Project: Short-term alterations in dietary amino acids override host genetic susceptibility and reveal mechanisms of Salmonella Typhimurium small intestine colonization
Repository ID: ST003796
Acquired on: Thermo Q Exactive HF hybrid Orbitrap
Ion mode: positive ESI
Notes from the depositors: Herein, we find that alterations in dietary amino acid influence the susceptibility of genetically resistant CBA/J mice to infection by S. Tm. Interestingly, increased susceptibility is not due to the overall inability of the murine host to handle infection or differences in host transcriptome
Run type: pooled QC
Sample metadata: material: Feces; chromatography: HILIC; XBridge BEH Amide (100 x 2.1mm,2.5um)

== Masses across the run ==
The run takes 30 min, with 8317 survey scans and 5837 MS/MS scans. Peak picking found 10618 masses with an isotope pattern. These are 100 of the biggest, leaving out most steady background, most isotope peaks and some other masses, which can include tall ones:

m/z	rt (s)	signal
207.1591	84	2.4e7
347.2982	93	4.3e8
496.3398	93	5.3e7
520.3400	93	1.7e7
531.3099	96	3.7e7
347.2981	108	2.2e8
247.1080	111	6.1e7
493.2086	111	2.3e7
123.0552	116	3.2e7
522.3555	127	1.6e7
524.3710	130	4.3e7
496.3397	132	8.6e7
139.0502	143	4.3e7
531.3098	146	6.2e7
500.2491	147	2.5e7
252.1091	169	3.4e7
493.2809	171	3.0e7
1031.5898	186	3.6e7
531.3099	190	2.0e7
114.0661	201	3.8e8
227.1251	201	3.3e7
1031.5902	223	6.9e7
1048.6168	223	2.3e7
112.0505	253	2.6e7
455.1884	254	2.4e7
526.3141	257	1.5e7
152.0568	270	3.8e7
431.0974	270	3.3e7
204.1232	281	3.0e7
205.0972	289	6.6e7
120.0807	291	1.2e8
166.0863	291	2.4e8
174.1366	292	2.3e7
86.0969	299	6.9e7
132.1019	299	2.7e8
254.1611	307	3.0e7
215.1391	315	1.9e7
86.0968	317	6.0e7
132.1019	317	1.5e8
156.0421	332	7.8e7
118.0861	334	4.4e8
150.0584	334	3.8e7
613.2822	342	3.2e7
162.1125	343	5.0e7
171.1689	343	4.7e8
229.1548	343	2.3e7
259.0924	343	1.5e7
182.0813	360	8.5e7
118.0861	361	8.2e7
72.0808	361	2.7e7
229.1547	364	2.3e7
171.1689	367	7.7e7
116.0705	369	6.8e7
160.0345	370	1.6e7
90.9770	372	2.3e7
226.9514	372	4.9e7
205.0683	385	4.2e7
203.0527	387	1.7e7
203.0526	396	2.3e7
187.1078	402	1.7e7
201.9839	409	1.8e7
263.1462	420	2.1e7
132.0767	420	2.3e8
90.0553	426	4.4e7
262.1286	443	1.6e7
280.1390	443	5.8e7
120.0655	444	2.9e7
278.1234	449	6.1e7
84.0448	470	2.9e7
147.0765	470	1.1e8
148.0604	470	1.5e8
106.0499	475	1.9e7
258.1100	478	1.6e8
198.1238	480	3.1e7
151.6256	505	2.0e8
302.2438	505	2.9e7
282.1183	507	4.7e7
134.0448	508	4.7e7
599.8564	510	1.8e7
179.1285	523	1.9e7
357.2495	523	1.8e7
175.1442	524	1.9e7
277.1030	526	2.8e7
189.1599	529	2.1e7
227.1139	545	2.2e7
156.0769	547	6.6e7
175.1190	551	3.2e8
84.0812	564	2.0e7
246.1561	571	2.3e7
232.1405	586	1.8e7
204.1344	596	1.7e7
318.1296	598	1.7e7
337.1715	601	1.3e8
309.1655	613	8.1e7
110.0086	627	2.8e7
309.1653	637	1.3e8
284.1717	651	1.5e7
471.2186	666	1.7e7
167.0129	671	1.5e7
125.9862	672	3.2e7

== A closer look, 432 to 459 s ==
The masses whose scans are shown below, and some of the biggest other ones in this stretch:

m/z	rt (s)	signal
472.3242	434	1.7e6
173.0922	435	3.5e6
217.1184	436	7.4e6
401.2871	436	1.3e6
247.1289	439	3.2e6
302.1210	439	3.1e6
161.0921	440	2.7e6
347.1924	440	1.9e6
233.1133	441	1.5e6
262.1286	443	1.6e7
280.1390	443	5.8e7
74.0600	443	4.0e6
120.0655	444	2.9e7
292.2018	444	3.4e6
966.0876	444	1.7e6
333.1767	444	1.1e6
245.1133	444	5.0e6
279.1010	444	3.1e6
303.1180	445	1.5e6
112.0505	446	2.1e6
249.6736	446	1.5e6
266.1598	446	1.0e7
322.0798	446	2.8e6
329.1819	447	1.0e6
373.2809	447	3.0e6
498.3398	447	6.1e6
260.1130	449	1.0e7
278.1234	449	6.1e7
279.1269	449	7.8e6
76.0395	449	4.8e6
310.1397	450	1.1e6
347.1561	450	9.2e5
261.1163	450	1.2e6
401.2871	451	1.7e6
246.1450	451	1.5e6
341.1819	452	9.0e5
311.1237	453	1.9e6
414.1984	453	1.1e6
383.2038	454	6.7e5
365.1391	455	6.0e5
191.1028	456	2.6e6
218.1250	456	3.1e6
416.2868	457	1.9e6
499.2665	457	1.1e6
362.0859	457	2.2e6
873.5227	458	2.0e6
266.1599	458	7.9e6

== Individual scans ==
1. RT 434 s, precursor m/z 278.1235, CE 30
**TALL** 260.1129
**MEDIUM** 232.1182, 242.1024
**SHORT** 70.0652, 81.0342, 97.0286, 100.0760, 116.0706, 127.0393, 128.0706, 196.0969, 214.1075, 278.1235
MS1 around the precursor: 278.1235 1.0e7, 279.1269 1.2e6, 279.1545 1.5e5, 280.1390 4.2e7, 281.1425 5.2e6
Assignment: C11H20NO7+; most likely C11H19NO7 as [M+H]+. No structure assigned. Estimated probability 0.99. Class: Carboxylic acids and derivatives.
Candidates for C11H19NO7 [M+H]+, with the chance of each:
  N-(1-Deoxy-1-fructosyl)proline, O=C(O)C1CCCN1CC1(O)OC(CO)C(O)C1O: 14%
  O=C(O)C1CCCN1CC1(O)OCC(O)C(O)C1O: 14%
  O=C(OCC1OC(O)C(O)C(O)C1O)C1CCCN1: 4%
  O=CC(O)C(O)C(O)C(O)CN1CCCC1C(=O)O (in silico): 4%
  not listed: 64%
Assigned peaks:
  70.0652 C4H8N+
  116.0706 C5H10NO2+
  128.0706 C6H10NO2+
  214.1075 C10H16NO4+ loss of CH2O2 + H2O
  232.1182 C10H18NO5+ loss of CH2O2
  242.1024 C11H16NO5+ loss of 2 H2O
  260.1129 C11H18NO6+ loss of H2O
  278.1235 C11H20NO7+ (precursor)

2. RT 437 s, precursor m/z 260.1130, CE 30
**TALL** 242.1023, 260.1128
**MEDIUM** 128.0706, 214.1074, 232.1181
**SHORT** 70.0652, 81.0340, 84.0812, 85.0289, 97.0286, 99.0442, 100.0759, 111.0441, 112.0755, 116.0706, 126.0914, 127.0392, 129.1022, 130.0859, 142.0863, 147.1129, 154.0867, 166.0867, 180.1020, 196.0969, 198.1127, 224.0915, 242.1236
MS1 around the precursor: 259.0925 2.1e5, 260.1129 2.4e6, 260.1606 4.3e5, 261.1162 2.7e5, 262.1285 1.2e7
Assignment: Comes out with scan 1, and together they fit one molecule, C11H19NO7, as [M+H]+ there and [M+H-H2O]+ here. The ion is then C11H18NO6+.
Assigned peaks:
  70.0652 C4H8N+
  81.0340 C5H5O+
  84.0812 C5H10N+
  97.0286 C5H5O2+
  100.0759 C5H10NO+
  116.0706 C5H10NO2+
  126.0914 C7H12NO+
  128.0706 C6H10NO2+
  196.0969 C10H14NO3+ loss of CH2O2 + H2O
  214.1074 C10H16NO4+ loss of CH2O2
  232.1181 C10H18NO5+ loss of CO
  242.1023 C11H16NO5+ loss of H2O
  260.1128 C11H18NO6+ (precursor)

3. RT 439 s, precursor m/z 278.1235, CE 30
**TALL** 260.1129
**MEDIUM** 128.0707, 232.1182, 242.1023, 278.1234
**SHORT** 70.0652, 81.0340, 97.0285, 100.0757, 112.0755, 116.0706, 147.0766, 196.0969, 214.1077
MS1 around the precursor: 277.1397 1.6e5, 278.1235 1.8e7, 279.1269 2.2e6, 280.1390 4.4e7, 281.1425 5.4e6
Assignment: C11H20NO7+; most likely C11H19NO7 as [M+H]+. No structure assigned. Estimated probability 0.99. Class: Carboxylic acids and derivatives.
Candidates for C11H19NO7 [M+H]+, with the chance of each:
  N-(1-Deoxy-1-fructosyl)proline, O=C(O)C1CCCN1CC1(O)OC(CO)C(O)C1O: 14%
  O=C(O)C1CCCN1CC1(O)OCC(O)C(O)C1O: 14%
  O=C(OCC1OC(O)C(O)C(O)C1O)C1CCCN1: 4%
  O=CC(O)C(O)C(O)C(O)CN1CCCC1C(=O)O (in silico): 4%
  not listed: 64%
Assigned peaks:
  70.0652 C4H8N+
  116.0706 C5H10NO2+
  128.0707 C6H10NO2+
  214.1077 C10H16NO4+ loss of CH2O2 + H2O
  232.1182 C10H18NO5+ loss of CH2O2
  242.1023 C11H16NO5+ loss of 2 H2O
  260.1129 C11H18NO6+ loss of H2O
  278.1234 C11H20NO7+ (precursor)

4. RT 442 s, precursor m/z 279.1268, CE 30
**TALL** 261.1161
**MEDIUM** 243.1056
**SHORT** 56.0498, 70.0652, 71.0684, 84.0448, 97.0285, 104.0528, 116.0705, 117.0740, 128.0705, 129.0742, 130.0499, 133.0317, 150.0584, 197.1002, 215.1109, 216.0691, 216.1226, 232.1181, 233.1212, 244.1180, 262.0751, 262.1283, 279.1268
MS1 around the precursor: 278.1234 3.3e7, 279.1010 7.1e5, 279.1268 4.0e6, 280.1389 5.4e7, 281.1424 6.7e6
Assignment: The ion is C11H20NO7+. What was isolated is the M+1 isotope of that ion.

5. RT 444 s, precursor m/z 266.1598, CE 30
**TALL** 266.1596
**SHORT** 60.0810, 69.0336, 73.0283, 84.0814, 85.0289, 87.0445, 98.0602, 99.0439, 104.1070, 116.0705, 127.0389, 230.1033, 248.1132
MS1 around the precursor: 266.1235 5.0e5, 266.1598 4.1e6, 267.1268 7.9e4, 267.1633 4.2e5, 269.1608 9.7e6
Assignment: Tentatively C[N+](C)(C)CCOC1OC(CO)C(O)C(O)C1O or a related isomer (C11H24NO6, [M]+). Estimated probability 0.62. Class: Organooxygen compounds.
Assigned peaks:
  60.0810 C3H10N+
  69.0336 C4H5O+
  73.0283 C3H5O2+
  84.0814 C5H10N+
  85.0289 C4H5O2+
  87.0445 C4H7O2+
  98.0602 C5H8NO+
  99.0439 C5H7O2+
  104.1070 C5H14NO+
  116.0705 C5H10NO2+
  127.0389 C6H7O3+
  266.1596 C11H24NO6+ (precursor)

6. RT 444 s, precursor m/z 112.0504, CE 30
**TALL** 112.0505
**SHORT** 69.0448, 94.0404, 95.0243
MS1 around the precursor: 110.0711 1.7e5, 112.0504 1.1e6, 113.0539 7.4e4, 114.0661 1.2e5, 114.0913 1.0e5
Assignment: Likely Cytosine, N=c1ccnc(O)[nH]1 or a close isomer (C4H5N3O, [M+H]+). Estimated probability 0.74. Class: Diazines.
Candidates for C4H5N3O [M+H]+, with the chance of each:
  Cytosine, N=c1ccnc(O)[nH]1: 45%
  not listed: 55%
Assigned peaks:
  69.0448 C3H5N2+ loss of HNCO
  94.0404 C4H4N3+ loss of H2O
  95.0243 C4H3N2O+ loss of NH3
  112.0505 C4H6N3O+ (precursor)

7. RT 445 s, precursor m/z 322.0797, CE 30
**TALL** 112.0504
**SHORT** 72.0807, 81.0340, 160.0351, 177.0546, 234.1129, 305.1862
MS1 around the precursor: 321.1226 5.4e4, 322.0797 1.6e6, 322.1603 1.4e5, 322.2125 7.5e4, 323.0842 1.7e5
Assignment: Ion formula probably C10H17N3O7P+. This scan alone may not settle the call. Estimated probability 0.75.
Assigned peaks:
  81.0340 C5H5O+
  112.0504 C4H6N3O+

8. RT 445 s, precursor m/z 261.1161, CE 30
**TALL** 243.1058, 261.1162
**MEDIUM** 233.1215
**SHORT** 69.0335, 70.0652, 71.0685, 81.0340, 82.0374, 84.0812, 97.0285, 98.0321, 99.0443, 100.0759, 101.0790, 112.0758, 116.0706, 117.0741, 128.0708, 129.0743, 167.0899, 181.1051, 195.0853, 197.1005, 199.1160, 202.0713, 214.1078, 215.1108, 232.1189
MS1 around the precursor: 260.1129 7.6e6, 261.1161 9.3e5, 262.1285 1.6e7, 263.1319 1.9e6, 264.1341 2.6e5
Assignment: The ion is C11H18NO6+. What was isolated is the M+1 isotope of that ion.

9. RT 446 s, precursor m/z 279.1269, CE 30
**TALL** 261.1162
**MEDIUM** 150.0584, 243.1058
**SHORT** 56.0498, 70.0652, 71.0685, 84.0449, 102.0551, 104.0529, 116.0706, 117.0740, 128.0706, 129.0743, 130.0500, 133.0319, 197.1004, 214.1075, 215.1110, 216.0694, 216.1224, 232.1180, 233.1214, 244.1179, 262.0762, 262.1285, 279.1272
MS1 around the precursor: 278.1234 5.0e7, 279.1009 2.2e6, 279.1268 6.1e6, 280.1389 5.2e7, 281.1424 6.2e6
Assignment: The ion is C11H20NO7+. What was isolated is the M+1 isotope of that ion.

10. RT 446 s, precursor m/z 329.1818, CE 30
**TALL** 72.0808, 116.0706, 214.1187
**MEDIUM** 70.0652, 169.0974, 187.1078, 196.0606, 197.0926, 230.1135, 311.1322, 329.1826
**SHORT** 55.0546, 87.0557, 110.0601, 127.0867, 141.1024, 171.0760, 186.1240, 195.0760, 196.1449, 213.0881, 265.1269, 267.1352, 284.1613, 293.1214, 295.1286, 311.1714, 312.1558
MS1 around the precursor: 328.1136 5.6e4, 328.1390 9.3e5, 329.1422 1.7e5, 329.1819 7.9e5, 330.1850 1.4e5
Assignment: Tentatively Val-Asn-Pro, CC(C)C(N)C(=O)NC(CC(N)=O)C(=O)N1CCCC1C(=O)O or a related isomer (C14H24N4O5, [M+H]+). Estimated probability 0.52. Class: Polypeptides.
Assigned peaks:
  55.0546 C4H7+
  70.0652 C4H8N+
  72.0808 C4H10N+
  87.0557 C3H7N2O+
  116.0706 C5H10NO2+
  127.0867 C6H11N2O+
  169.0974 C8H13N2O2+
  171.0760 C7H11N2O3+
  186.1240 C8H16N3O2+
  187.1078 C8H15N2O3+
  195.0760 C9H11N2O3+
  196.0606 C9H10NO4+
  197.0926 C9H13N2O3+
  213.0881 C9H13N2O4+
  214.1187 C9H16N3O3+
  230.1135 C9H16N3O4+ loss of C5H9NO
  284.1613 C13H22N3O4+ loss of CH3NO
  312.1558 C14H22N3O5+ loss of NH3
  329.1826 C14H25N4O5+ (precursor)

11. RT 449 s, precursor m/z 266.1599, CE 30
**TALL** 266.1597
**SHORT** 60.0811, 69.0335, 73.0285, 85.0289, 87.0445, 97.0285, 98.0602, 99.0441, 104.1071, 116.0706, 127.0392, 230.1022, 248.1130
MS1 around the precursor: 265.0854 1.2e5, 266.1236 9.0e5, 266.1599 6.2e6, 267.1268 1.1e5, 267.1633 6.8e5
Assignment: Tentatively C[N+](C)(C)CCOC1OC(CO)C(O)C(O)C1O or a related isomer (C11H24NO6, [M]+). Estimated probability 0.63. Class: Organooxygen compounds.
Assigned peaks:
  60.0811 C3H10N+
  69.0335 C4H5O+
  73.0285 C3H5O2+
  85.0289 C4H5O2+
  87.0445 C4H7O2+
  97.0285 C5H5O2+
  98.0602 C5H8NO+
  99.0441 C5H7O2+
  104.1071 C5H14NO+
  116.0706 C5H10NO2+
  127.0392 C6H7O3+
  266.1597 C11H24NO6+ (precursor)

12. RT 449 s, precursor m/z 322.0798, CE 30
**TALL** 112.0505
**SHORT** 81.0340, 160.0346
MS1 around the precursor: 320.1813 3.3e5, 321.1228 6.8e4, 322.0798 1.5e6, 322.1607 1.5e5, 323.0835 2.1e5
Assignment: Ion formula probably C10H17N3O7P+. Estimated probability 0.77.
Assigned peaks:
  81.0340 C5H5O+
  112.0505 C4H6N3O+

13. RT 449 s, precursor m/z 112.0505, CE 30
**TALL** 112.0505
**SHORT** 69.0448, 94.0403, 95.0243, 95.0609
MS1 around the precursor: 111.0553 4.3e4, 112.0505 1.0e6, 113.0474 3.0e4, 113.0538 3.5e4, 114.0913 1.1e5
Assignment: Elutes with scan 7, whose fragments include this mass, so it may be a piece formed before the scan. Going by this scan only: Likely Cytosine, N=c1ccnc(O)[nH]1 or a close isomer (C4H5N3O, [M+H]+). Estimated probability 0.74. Class: Diazines.
Candidates for C4H5N3O [M+H]+, with the chance of each:
  Cytosine, N=c1ccnc(O)[nH]1: 45%
  not listed: 55%
Assigned peaks:
  69.0448 C3H5N2+ loss of HNCO
  94.0403 C4H4N3+ loss of H2O
  95.0243 C4H3N2O+ loss of NH3
  112.0505 C4H6N3O+ (precursor)

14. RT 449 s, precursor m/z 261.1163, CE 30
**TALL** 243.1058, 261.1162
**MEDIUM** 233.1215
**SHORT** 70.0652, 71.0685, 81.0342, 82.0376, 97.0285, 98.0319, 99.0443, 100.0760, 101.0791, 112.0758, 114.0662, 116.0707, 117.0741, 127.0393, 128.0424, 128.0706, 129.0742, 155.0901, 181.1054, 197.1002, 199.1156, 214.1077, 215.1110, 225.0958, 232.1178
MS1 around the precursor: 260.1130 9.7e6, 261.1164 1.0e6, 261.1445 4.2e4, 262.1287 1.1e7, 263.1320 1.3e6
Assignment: The ion is C11H18NO6+. What was isolated is the M+1 isotope of that ion.

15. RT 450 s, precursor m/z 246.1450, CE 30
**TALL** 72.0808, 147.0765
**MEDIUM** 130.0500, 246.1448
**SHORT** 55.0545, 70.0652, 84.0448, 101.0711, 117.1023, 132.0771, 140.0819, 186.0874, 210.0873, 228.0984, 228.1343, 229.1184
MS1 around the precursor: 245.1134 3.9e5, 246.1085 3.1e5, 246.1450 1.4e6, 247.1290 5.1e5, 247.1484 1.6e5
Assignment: Tentatively H-Val-Gln-OH, CC(C)C(N)C(=O)NC(CCC(N)=O)C(=O)O or a related isomer (C10H19N3O4, [M+H]+). Estimated probability 0.65. Class: Carboxylic acids and derivatives.
Assigned peaks:
  55.0545 C4H7+
  72.0808 C4H10N+
  84.0448 C4H6NO+
  130.0500 C5H8NO3+
  147.0765 C5H11N2O3+ loss of C5H9NO
  186.0874 C7H12N3O3+ loss of C3H8O
  229.1184 C10H17N2O4+ loss of NH3
  246.1448 C10H20N3O4+ (precursor)

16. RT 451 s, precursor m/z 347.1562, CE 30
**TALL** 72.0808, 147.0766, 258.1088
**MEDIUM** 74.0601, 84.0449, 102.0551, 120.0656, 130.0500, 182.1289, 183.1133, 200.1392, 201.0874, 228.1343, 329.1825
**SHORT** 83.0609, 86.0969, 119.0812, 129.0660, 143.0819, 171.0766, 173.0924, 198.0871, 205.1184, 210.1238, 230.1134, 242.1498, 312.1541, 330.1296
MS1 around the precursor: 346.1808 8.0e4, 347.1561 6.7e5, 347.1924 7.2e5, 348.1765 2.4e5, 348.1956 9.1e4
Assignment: Tentatively Gln-Ala-Glu, CC(NC(=O)C(N)CCC(N)=O)C(=O)NC(CCC(=O)O)C(=O)O or a related isomer (C13H22N4O7, [M+H]+). Estimated probability 0.50. The spectrum may be mixed.
Assigned peaks:
  72.0808 C4H10N+
  74.0601 C3H8NO+
  83.0609 C4H7N2+
  84.0449 C4H6NO+
  86.0969 C5H12N+
  102.0551 C4H8NO2+
  119.0812 C4H11N2O2+
  120.0656 C4H10NO3+
  129.0660 C5H9N2O2+
  130.0500 C5H8NO3+
  143.0819 C6H11N2O2+
  147.0766 C5H11N2O3+
  171.0766 C7H11N2O3+
  173.0924 C7H13N2O3+
  182.1289 C9H16N3O+
  183.1133 C9H15N2O2+
  198.0871 C8H12N3O3+
  200.1392 C9H18N3O2+
  201.0874 C8H13N2O4+
  205.1184 C8H17N2O4+
  210.1238 C10H16N3O2+
  228.1343 C10H18N3O3+
  230.1134 C9H16N3O4+
  242.1498 C11H20N3O3+
  258.1088 C10H16N3O5+ loss of C3H7NO2
  330.1296 C13H20N3O7+ loss of NH3

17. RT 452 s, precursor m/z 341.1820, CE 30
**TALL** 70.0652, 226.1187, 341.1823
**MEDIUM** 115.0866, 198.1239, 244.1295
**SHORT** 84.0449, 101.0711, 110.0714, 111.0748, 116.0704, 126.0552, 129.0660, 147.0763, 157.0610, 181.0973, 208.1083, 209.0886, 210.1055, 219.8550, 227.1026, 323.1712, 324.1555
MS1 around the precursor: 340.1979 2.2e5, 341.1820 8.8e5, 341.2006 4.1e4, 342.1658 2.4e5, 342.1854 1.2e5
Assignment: Tentatively Pro-Gln-Pro, NC(=O)CCC(NC(=O)C1CCCN1)C(=O)N1CCCC1C(=O)O or a related isomer (C15H24N4O5, [M+H]+). Estimated probability 0.54. Class: Polypeptides.
Assigned peaks:
  70.0652 C4H8N+
  110.0714 C5H8N3+
  115.0866 C5H11N2O+
  116.0704 C5H10NO2+
  147.0763 C5H11N2O3+
  198.1239 C9H16N3O2+
  226.1187 C10H16N3O3+
  227.1026 C10H15N2O4+
  244.1295 C10H18N3O4+ loss of C5H7NO
  324.1555 C15H22N3O5+ loss of NH3
  341.1823 C15H25N4O5+ (precursor)

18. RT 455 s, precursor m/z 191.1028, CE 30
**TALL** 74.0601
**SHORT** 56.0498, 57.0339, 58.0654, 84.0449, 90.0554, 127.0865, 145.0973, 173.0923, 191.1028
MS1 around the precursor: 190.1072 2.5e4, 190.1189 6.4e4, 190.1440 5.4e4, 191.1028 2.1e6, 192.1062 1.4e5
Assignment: Tentatively H-thr-ala-oh, CC(NC(=O)C(N)C(C)O)C(=O)O or a related isomer (C7H14N2O4, [M+H]+). Estimated probability 0.65. Class: Carboxylic acids and derivatives.
Assigned peaks:
  56.0498 C3H6N+
  74.0601 C3H8NO+
  84.0449 C4H6NO+
  90.0554 C3H8NO2+
  173.0923 C7H13N2O3+ loss of H2O
  191.1028 C7H15N2O4+ (precursor)

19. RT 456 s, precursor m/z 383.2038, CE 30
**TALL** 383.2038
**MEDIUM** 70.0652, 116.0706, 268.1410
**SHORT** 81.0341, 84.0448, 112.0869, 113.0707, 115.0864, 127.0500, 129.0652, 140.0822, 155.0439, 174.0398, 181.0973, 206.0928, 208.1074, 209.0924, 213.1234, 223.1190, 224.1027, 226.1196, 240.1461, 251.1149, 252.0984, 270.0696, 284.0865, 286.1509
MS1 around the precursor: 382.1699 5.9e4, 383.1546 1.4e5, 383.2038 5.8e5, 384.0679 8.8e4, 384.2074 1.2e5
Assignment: C16H27N6O5+; most likely C16H26N6O5 as [M+H]+. No structure assigned. Estimated probability 0.75.
Candidates for C16H26N6O5 [M+H]+, with the chance of each:
  N=C(N)NCCCC(NC(=O)C1CCC(=O)N1)C(=O)N1CCCC1C(=O)O (in silico): 15%
  not listed: 85%
Assigned peaks:
  70.0652 C4H8N+
  81.0341 C5H5O+
  84.0448 C4H6NO+
  112.0869 C5H10N3+
  113.0707 C5H9N2O+
  115.0864 C5H11N2O+
  116.0706 C5H10NO2+
  127.0500 C5H7N2O2+
  129.0652 C5H9N2O2+
  140.0822 C6H10N3O+
  181.0973 C9H13N2O2+
  206.0928 C10H12N3O2+
  208.1074 C10H14N3O2+
  209.0924 C10H13N2O3+
  213.1234 C10H17N2O3+
  223.1190 C10H15N4O2+
  224.1027 C10H14N3O3+
  226.1196 C10H16N3O3+
  240.1461 C10H18N5O2+
  251.1149 C11H15N4O3+
  252.0984 C11H14N3O4+
  268.1410 C11H18N5O3+
  284.0865 C9H12N6O5+•
  286.1509 C11H20N5O4+ loss of C5H7NO
  383.2038 C16H27N6O5+ (precursor)

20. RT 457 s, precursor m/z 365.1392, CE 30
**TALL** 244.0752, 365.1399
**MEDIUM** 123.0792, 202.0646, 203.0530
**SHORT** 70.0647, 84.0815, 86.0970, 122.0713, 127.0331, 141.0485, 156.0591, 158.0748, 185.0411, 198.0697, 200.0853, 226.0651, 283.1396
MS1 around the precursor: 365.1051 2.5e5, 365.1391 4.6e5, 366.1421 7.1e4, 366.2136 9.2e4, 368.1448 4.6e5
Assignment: Fragments with one fitting formula: 122.0713 C6H8N3+. Formula candidates: C15H21N6O3S+ 0.49.

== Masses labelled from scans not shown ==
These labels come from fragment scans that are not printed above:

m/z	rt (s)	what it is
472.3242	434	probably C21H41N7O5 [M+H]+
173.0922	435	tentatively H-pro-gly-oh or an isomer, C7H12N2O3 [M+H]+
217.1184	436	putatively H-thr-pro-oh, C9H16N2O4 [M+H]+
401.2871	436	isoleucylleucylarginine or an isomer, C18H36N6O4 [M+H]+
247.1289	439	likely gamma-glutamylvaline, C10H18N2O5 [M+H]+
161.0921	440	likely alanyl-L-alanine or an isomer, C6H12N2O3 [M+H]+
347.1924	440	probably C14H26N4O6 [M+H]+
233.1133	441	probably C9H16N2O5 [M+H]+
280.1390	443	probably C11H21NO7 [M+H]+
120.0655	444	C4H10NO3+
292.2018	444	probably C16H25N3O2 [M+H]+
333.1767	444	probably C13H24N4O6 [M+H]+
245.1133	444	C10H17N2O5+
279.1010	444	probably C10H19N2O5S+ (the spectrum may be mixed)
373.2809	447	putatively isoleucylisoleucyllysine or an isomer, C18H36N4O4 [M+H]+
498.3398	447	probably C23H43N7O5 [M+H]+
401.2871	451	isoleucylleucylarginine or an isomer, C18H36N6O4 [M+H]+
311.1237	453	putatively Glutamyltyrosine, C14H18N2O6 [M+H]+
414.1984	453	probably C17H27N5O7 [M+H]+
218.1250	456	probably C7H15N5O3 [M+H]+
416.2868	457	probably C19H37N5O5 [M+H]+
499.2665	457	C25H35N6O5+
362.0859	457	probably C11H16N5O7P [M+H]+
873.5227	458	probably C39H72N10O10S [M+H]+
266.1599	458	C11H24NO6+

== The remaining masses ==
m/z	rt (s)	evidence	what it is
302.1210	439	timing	probably [M+Na]+ of the molecule that gives 280.1390 (C11H21NO7)
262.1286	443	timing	probably [M+H-H2O]+ of the molecule that gives 280.1390 (C11H21NO7)
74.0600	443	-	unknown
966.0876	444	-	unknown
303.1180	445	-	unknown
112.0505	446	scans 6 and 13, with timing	likely Cytosine or an isomer, C4H5N3O [M+H]+, though it may just be an in-source fragment of the molecule that gives 322.0798 (tentatively C10H17N3O7P+)
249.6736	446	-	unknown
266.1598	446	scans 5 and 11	tentatively C[N+](C)(C)CCOC1OC(CO)C(O)C(O)C1O or an isomer, C11H24NO6 [M]+
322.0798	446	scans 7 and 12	tentatively C10H17N3O7P+
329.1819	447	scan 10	tentatively Val-Asn-Pro or an isomer, C14H24N4O5 [M+H]+
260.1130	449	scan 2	C11H18NO6+
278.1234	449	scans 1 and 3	probably C11H19NO7 [M+H]+
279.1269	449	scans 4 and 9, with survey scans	probably an isotope peak of 278.1234
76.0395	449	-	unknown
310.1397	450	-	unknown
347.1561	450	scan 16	tentatively Gln-Ala-Glu or an isomer, C13H22N4O7 [M+H]+ (the spectrum may be mixed)
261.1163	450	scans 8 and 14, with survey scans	probably an isotope peak of 260.1130
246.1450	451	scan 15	tentatively H-Val-Gln-OH or an isomer, C10H19N3O4 [M+H]+
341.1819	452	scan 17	tentatively Pro-Gln-Pro or an isomer, C15H24N4O5 [M+H]+
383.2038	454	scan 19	probably C16H26N6O5 [M+H]+
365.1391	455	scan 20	unknown
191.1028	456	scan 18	tentatively H-thr-ala-oh or an isomer, C7H14N2O4 [M+H]+

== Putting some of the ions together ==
- At 443 s, 3 masses probably come from one molecule, C11H21NO7: 280.1390 [M+H]+, 302.1210 [M+Na]+ and 262.1286 [M+H-H2O]+.